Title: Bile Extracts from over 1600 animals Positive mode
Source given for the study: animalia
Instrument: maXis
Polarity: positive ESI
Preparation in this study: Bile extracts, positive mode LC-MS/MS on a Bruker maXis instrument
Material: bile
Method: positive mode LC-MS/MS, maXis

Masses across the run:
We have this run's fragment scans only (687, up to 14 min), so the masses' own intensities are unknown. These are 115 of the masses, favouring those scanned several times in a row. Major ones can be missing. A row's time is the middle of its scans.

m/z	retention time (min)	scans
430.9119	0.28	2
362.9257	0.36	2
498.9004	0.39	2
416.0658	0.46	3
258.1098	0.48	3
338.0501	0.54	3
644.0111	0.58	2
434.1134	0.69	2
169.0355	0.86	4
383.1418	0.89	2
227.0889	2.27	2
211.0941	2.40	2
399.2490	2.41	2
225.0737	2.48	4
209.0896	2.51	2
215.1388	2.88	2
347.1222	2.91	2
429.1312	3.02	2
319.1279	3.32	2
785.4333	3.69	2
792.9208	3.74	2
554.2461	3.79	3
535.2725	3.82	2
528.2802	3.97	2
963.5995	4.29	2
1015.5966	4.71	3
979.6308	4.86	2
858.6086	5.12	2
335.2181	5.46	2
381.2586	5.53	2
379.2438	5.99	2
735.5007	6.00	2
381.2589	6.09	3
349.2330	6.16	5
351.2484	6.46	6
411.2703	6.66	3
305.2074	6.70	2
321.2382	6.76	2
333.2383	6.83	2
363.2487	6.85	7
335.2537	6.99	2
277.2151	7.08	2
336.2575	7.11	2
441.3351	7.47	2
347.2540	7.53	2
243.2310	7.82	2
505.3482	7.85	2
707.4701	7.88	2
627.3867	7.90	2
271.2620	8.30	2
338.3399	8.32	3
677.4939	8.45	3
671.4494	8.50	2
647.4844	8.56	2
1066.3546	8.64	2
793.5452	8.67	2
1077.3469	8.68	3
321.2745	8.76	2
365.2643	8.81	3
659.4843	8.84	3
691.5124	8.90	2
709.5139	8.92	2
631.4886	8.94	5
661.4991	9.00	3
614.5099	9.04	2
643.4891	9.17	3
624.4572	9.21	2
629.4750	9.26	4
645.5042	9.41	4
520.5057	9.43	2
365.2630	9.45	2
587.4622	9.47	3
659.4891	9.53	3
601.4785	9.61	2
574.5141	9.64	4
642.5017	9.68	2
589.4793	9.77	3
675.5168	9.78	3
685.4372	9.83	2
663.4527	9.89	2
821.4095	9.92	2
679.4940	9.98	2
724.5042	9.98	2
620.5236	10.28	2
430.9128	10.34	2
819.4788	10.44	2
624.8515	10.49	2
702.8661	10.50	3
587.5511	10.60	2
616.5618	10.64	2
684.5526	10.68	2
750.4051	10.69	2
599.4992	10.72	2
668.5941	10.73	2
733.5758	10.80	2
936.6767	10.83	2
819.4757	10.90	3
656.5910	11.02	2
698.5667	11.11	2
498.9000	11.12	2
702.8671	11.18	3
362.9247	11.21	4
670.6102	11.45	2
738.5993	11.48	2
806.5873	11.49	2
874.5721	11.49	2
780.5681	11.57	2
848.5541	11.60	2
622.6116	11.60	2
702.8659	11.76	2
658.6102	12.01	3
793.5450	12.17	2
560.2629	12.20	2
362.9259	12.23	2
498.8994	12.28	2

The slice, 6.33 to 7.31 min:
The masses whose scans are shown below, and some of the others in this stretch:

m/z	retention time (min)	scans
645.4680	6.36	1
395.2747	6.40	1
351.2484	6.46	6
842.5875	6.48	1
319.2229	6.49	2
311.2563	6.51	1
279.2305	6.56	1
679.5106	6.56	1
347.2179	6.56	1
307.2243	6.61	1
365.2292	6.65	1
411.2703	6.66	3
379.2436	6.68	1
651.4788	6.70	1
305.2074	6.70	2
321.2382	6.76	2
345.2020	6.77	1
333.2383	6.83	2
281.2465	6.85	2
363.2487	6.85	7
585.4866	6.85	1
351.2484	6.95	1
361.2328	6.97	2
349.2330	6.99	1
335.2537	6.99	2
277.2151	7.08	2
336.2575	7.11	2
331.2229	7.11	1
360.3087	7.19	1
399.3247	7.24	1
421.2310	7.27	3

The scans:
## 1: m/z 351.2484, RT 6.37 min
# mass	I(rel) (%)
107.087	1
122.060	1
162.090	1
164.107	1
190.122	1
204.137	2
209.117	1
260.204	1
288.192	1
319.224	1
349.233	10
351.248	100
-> Mass differences fit CH4O to 319.224. Candidate ion formulas, none certain: C16H35N2O6+ 0.10. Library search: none.

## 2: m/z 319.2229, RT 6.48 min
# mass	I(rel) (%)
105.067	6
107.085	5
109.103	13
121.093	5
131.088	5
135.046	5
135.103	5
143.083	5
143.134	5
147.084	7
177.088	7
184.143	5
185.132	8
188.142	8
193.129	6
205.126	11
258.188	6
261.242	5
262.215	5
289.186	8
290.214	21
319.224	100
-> Fragments with one fitting formula: 109.103 C8H13+. No confident formula. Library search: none.

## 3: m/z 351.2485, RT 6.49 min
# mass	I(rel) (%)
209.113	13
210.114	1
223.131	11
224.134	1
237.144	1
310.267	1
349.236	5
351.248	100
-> A weak lead: MG 16:1, C19H36O4, [M+Na]+. Another ion of the same compound would help confirm this.
Peaks: 209.113 C10H18NaO3+; 223.131 C11H20NaO3+; 237.144 C12H22NaO3+; 351.248 C19H36NaO4+ (precursor)

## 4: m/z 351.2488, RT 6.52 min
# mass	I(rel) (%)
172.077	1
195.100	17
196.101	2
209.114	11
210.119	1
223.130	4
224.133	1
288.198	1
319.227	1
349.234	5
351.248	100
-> Probably MG 16:1, C19H36O4, as [M+Na]+. Another ion of the same compound would help confirm this.
Peaks: 195.100 C9H16NaO3+; 209.114 C10H18NaO3+; 223.130 C11H20NaO3+; 351.248 C19H36NaO4+ (precursor)

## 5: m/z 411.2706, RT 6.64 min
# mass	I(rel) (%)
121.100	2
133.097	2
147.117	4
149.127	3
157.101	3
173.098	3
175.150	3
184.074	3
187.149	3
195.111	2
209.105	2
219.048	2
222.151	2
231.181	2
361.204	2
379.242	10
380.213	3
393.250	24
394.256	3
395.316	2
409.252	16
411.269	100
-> Mass differences fit CH4O to 379.242. Fragments with one fitting formula: 157.101 C12H13+. No confident formula. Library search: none.

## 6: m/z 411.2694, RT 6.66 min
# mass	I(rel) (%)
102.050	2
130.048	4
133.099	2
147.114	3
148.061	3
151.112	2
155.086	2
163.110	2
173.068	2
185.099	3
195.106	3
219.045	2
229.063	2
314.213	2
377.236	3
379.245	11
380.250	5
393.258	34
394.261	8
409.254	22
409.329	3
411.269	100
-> Mass differences fit H2O to 393.258, CH4O to 379.245. No confident formula. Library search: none.

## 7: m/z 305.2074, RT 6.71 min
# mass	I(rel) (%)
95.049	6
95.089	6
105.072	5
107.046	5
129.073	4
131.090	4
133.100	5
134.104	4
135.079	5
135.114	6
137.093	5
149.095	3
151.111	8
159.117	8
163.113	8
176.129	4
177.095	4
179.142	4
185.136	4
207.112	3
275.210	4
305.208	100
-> Best ion formula, uncertain: C17H30NaO3+. Another ion of the same compound would help confirm this.

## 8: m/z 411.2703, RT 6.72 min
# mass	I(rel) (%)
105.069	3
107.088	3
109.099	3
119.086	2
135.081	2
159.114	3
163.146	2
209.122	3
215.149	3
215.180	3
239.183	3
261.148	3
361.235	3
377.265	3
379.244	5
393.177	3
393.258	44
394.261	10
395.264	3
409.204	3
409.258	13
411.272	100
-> Mass differences fit H2O to 393.258, CH4O to 379.244. No confident formula. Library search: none.

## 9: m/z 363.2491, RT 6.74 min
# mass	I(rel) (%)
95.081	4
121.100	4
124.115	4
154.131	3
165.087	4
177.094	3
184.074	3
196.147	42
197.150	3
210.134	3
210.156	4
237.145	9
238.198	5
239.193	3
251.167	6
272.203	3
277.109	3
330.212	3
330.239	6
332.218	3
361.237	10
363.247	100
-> Best ion formula, uncertain: C20H36NaO4+. Another ion of the same compound would help confirm this.
Peaks: 121.100 C9H13+; 165.087 C8H14NaO2+; 363.247 C20H36NaO4+ (precursor)

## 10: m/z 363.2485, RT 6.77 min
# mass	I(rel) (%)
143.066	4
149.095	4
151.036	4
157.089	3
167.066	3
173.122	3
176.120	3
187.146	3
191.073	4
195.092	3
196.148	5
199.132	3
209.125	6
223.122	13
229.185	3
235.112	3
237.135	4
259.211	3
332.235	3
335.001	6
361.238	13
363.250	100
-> Best ion formula, uncertain: C20H36NaO4+. Another ion of the same compound would help confirm this.

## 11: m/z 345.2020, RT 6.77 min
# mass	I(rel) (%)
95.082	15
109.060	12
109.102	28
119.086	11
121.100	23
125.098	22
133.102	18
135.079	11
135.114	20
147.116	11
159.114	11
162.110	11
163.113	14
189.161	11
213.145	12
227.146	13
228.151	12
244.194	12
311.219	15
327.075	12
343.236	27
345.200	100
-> Best ion formula, uncertain: C19H30NaO4+. The call may need more than this one scan.
Peaks: 109.102 C8H13+; 119.086 C9H11+; 133.102 C10H13+; 147.116 C11H15+; 213.145 C10H22NaO3+; 345.200 C19H30NaO4+ (precursor)

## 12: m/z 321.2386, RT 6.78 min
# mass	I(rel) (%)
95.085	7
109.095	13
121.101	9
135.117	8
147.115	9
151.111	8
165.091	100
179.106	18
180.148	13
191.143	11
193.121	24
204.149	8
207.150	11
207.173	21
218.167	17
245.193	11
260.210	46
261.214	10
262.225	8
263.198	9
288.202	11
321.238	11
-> Best ion formula, uncertain: C20H33O3+. This scan alone may not settle the call.
Peaks: 95.085 C7H11+; 121.101 C9H13+; 135.117 C10H15+; 147.115 C11H15+; 151.111 C10H15O+; 165.091 C10H13O2+; 179.106 C11H15O2+; 191.143 C13H19O+; 193.121 C12H17O2+; 207.173 C14H23O+; 263.198 C17H27O2+ loss of C3H6O; 321.238 C20H33O3+ (precursor)

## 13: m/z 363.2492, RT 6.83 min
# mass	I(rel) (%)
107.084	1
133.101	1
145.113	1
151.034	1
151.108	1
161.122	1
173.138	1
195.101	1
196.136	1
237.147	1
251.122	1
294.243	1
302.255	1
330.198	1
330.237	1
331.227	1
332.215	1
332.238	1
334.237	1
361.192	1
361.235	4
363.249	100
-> Best ion formula, uncertain: C20H36NaO4+. This scan alone may not settle the call.

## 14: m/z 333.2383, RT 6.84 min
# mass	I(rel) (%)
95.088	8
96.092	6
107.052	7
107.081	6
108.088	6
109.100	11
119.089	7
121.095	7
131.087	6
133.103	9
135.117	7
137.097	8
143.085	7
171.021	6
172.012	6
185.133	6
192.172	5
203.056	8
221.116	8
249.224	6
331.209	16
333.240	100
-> Fragments with one fitting formula: 143.085 C11H11+, 135.117 C10H15+, 121.095 C4H13N2O2+. No confident formula. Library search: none.

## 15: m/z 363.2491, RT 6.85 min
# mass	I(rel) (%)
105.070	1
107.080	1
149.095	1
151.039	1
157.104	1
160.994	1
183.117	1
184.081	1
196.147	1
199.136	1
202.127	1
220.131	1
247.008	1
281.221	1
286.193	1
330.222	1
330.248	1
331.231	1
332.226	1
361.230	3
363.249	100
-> Best ion formula, uncertain: C20H36NaO4+. This scan alone may not settle the call.

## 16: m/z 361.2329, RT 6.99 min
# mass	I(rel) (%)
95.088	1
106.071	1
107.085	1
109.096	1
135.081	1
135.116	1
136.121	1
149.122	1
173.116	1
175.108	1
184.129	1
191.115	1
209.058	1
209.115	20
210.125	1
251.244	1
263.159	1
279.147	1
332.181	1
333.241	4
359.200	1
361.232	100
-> Candidate ion formulas, none certain: C20H34NaO4+ 0.19. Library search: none.

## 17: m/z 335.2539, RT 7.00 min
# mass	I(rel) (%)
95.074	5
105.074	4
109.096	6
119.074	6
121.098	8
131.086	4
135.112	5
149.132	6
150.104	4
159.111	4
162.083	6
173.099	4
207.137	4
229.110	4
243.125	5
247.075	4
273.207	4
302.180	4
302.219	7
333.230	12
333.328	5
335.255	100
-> Best ion formula, uncertain: C21H35O3+. This scan alone may not settle the call.

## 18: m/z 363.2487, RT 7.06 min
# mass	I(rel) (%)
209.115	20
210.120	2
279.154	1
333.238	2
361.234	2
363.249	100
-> Best ion formula, uncertain: C20H36NaO4+. This scan alone may not settle the call.
Peaks: 279.154 C14H24NaO4+ loss of C6H12; 333.238 C19H34NaO3+ loss of CH2O; 363.249 C20H36NaO4+ (precursor)

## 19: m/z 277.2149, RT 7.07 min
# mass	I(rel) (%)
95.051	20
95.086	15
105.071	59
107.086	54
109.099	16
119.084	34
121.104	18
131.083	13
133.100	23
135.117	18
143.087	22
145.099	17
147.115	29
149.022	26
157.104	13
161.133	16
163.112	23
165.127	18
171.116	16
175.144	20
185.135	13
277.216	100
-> The ion is C18H29O2+.
Peaks: 95.086 C7H11+; 105.071 C8H9+; 107.086 C8H11+; 109.099 C8H13+; 119.084 C9H11+; 133.100 C10H13+; 135.117 C10H15+; 147.115 C11H15+; 161.133 C12H17+; 163.112 C11H15O+; 165.127 C11H17O+; 277.216 C18H29O2+ (precursor)

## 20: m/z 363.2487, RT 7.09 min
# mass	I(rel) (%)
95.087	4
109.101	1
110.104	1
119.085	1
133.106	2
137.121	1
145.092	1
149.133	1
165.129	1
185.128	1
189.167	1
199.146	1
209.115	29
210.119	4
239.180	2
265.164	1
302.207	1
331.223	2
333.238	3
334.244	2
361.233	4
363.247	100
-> Best ion formula, uncertain: C20H36NaO4+. This scan alone may not settle the call.
Peaks: 109.101 C8H13+; 239.180 C18H23+; 331.223 C19H32NaO3+ loss of CH4O; 333.238 C19H34NaO3+ loss of CH2O; 363.247 C20H36NaO4+ (precursor)

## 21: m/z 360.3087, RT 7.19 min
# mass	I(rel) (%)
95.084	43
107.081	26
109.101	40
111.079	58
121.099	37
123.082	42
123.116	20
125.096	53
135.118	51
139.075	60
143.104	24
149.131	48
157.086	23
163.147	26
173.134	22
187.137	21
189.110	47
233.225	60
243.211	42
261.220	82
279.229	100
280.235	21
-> Candidate ion formulas, none certain: C20H42NO4+ 0.70. The first would be C20H38O4 as [M+NH4]+. Assuming C20H42NO4+: assigned ions: 279.229 C18H31O2+, 261.220 C18H29O+, 243.211 C18H27+, 233.225 C17H29+, 189.110 C9H17O4+, 173.134 C13H17+, 163.147 C12H19+, 157.086 C8H13O3+, 149.131 C11H17+, 139.075 C8H11O2+, 135.118 C10H15+, 125.096 C8H13O+, 123.116 C9H15+, 123.082 C8H11O+, 111.079 C7H11O+, 109.101 C8H13+, 95.084 C7H11+. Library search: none.

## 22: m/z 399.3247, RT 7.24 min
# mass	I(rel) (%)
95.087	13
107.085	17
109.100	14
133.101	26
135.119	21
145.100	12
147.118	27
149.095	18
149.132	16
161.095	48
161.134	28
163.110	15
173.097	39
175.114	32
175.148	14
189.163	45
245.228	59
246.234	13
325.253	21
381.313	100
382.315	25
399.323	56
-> The ion is C27H43O2+. Likely class: Steroids and steroid derivatives.
Peaks: 95.087 C7H11+; 107.085 C8H11+; 109.100 C8H13+; 133.101 C10H13+; 145.100 C11H13+; 147.118 C11H15+; 149.095 C10H13O+; 149.132 C11H17+; 161.095 C11H13O+; 163.110 C11H15O+; 173.097 C12H13O+; 175.148 C13H19+; 189.163 C14H21+; 245.228 C18H29+; 325.253 C23H33O+ loss of C4H10O; 381.313 C27H41O+ loss of H2O; 399.323 C27H43O2+ (precursor)

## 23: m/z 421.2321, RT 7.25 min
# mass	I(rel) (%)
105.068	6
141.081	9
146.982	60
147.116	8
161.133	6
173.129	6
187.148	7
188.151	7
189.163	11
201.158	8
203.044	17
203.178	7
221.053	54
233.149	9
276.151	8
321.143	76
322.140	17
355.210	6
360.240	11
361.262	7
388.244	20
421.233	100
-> [M+Na]+ of C18H39O7P, probably Tri(butoxyethyl)phosphate, CCCCOCCOP(=O)(OCCOCCCC)OCCOCCCC. Likely class: Organic phosphoric acids and derivatives.
Ranked candidates for C18H39O7P [M+Na]+: 81% Tri(butoxyethyl)phosphate, CCCCOCCOP(=O)(OCCOCCCC)OCCOCCCC; 6% tris[2-(2-methylpropoxy)ethyl] phosphate, CC(C)COCCOP(=O)(OCCOCC(C)C)OCCOCC(C)C; 13% something else
Peaks: 161.133 C12H17+; 187.148 C14H19+; 321.143 C12H27NaO6P+; 421.233 C18H39NaO7P+ (precursor)

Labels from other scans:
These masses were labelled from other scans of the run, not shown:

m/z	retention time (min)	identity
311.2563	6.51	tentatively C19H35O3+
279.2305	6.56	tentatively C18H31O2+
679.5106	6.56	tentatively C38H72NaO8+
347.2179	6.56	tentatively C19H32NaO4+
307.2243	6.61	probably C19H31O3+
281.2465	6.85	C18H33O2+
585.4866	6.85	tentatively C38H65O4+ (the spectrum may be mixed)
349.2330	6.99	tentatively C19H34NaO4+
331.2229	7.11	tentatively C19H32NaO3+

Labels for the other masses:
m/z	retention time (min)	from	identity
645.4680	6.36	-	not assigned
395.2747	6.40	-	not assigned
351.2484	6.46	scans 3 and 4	likely MG 16:1, C19H36O4 [M+Na]+
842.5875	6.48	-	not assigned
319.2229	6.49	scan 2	not assigned
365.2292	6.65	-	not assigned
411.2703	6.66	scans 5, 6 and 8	not assigned
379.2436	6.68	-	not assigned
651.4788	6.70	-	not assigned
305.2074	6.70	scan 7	tentatively C17H30NaO3+
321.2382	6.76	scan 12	tentatively C20H33O3+
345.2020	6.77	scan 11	tentatively C19H30NaO4+
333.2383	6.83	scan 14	not assigned
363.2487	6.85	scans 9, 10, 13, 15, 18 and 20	tentatively C20H36NaO4+
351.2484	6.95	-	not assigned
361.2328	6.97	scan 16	not assigned
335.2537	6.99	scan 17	tentatively C21H35O3+
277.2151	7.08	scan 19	C18H29O2+
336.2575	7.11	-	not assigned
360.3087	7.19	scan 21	not assigned
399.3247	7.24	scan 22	C27H43O2+
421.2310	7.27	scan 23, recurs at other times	likely Tri(butoxyethyl)phosphate, C18H39O7P [M+Na]+, usually a lab contaminant (perhaps background, or a peak's tail)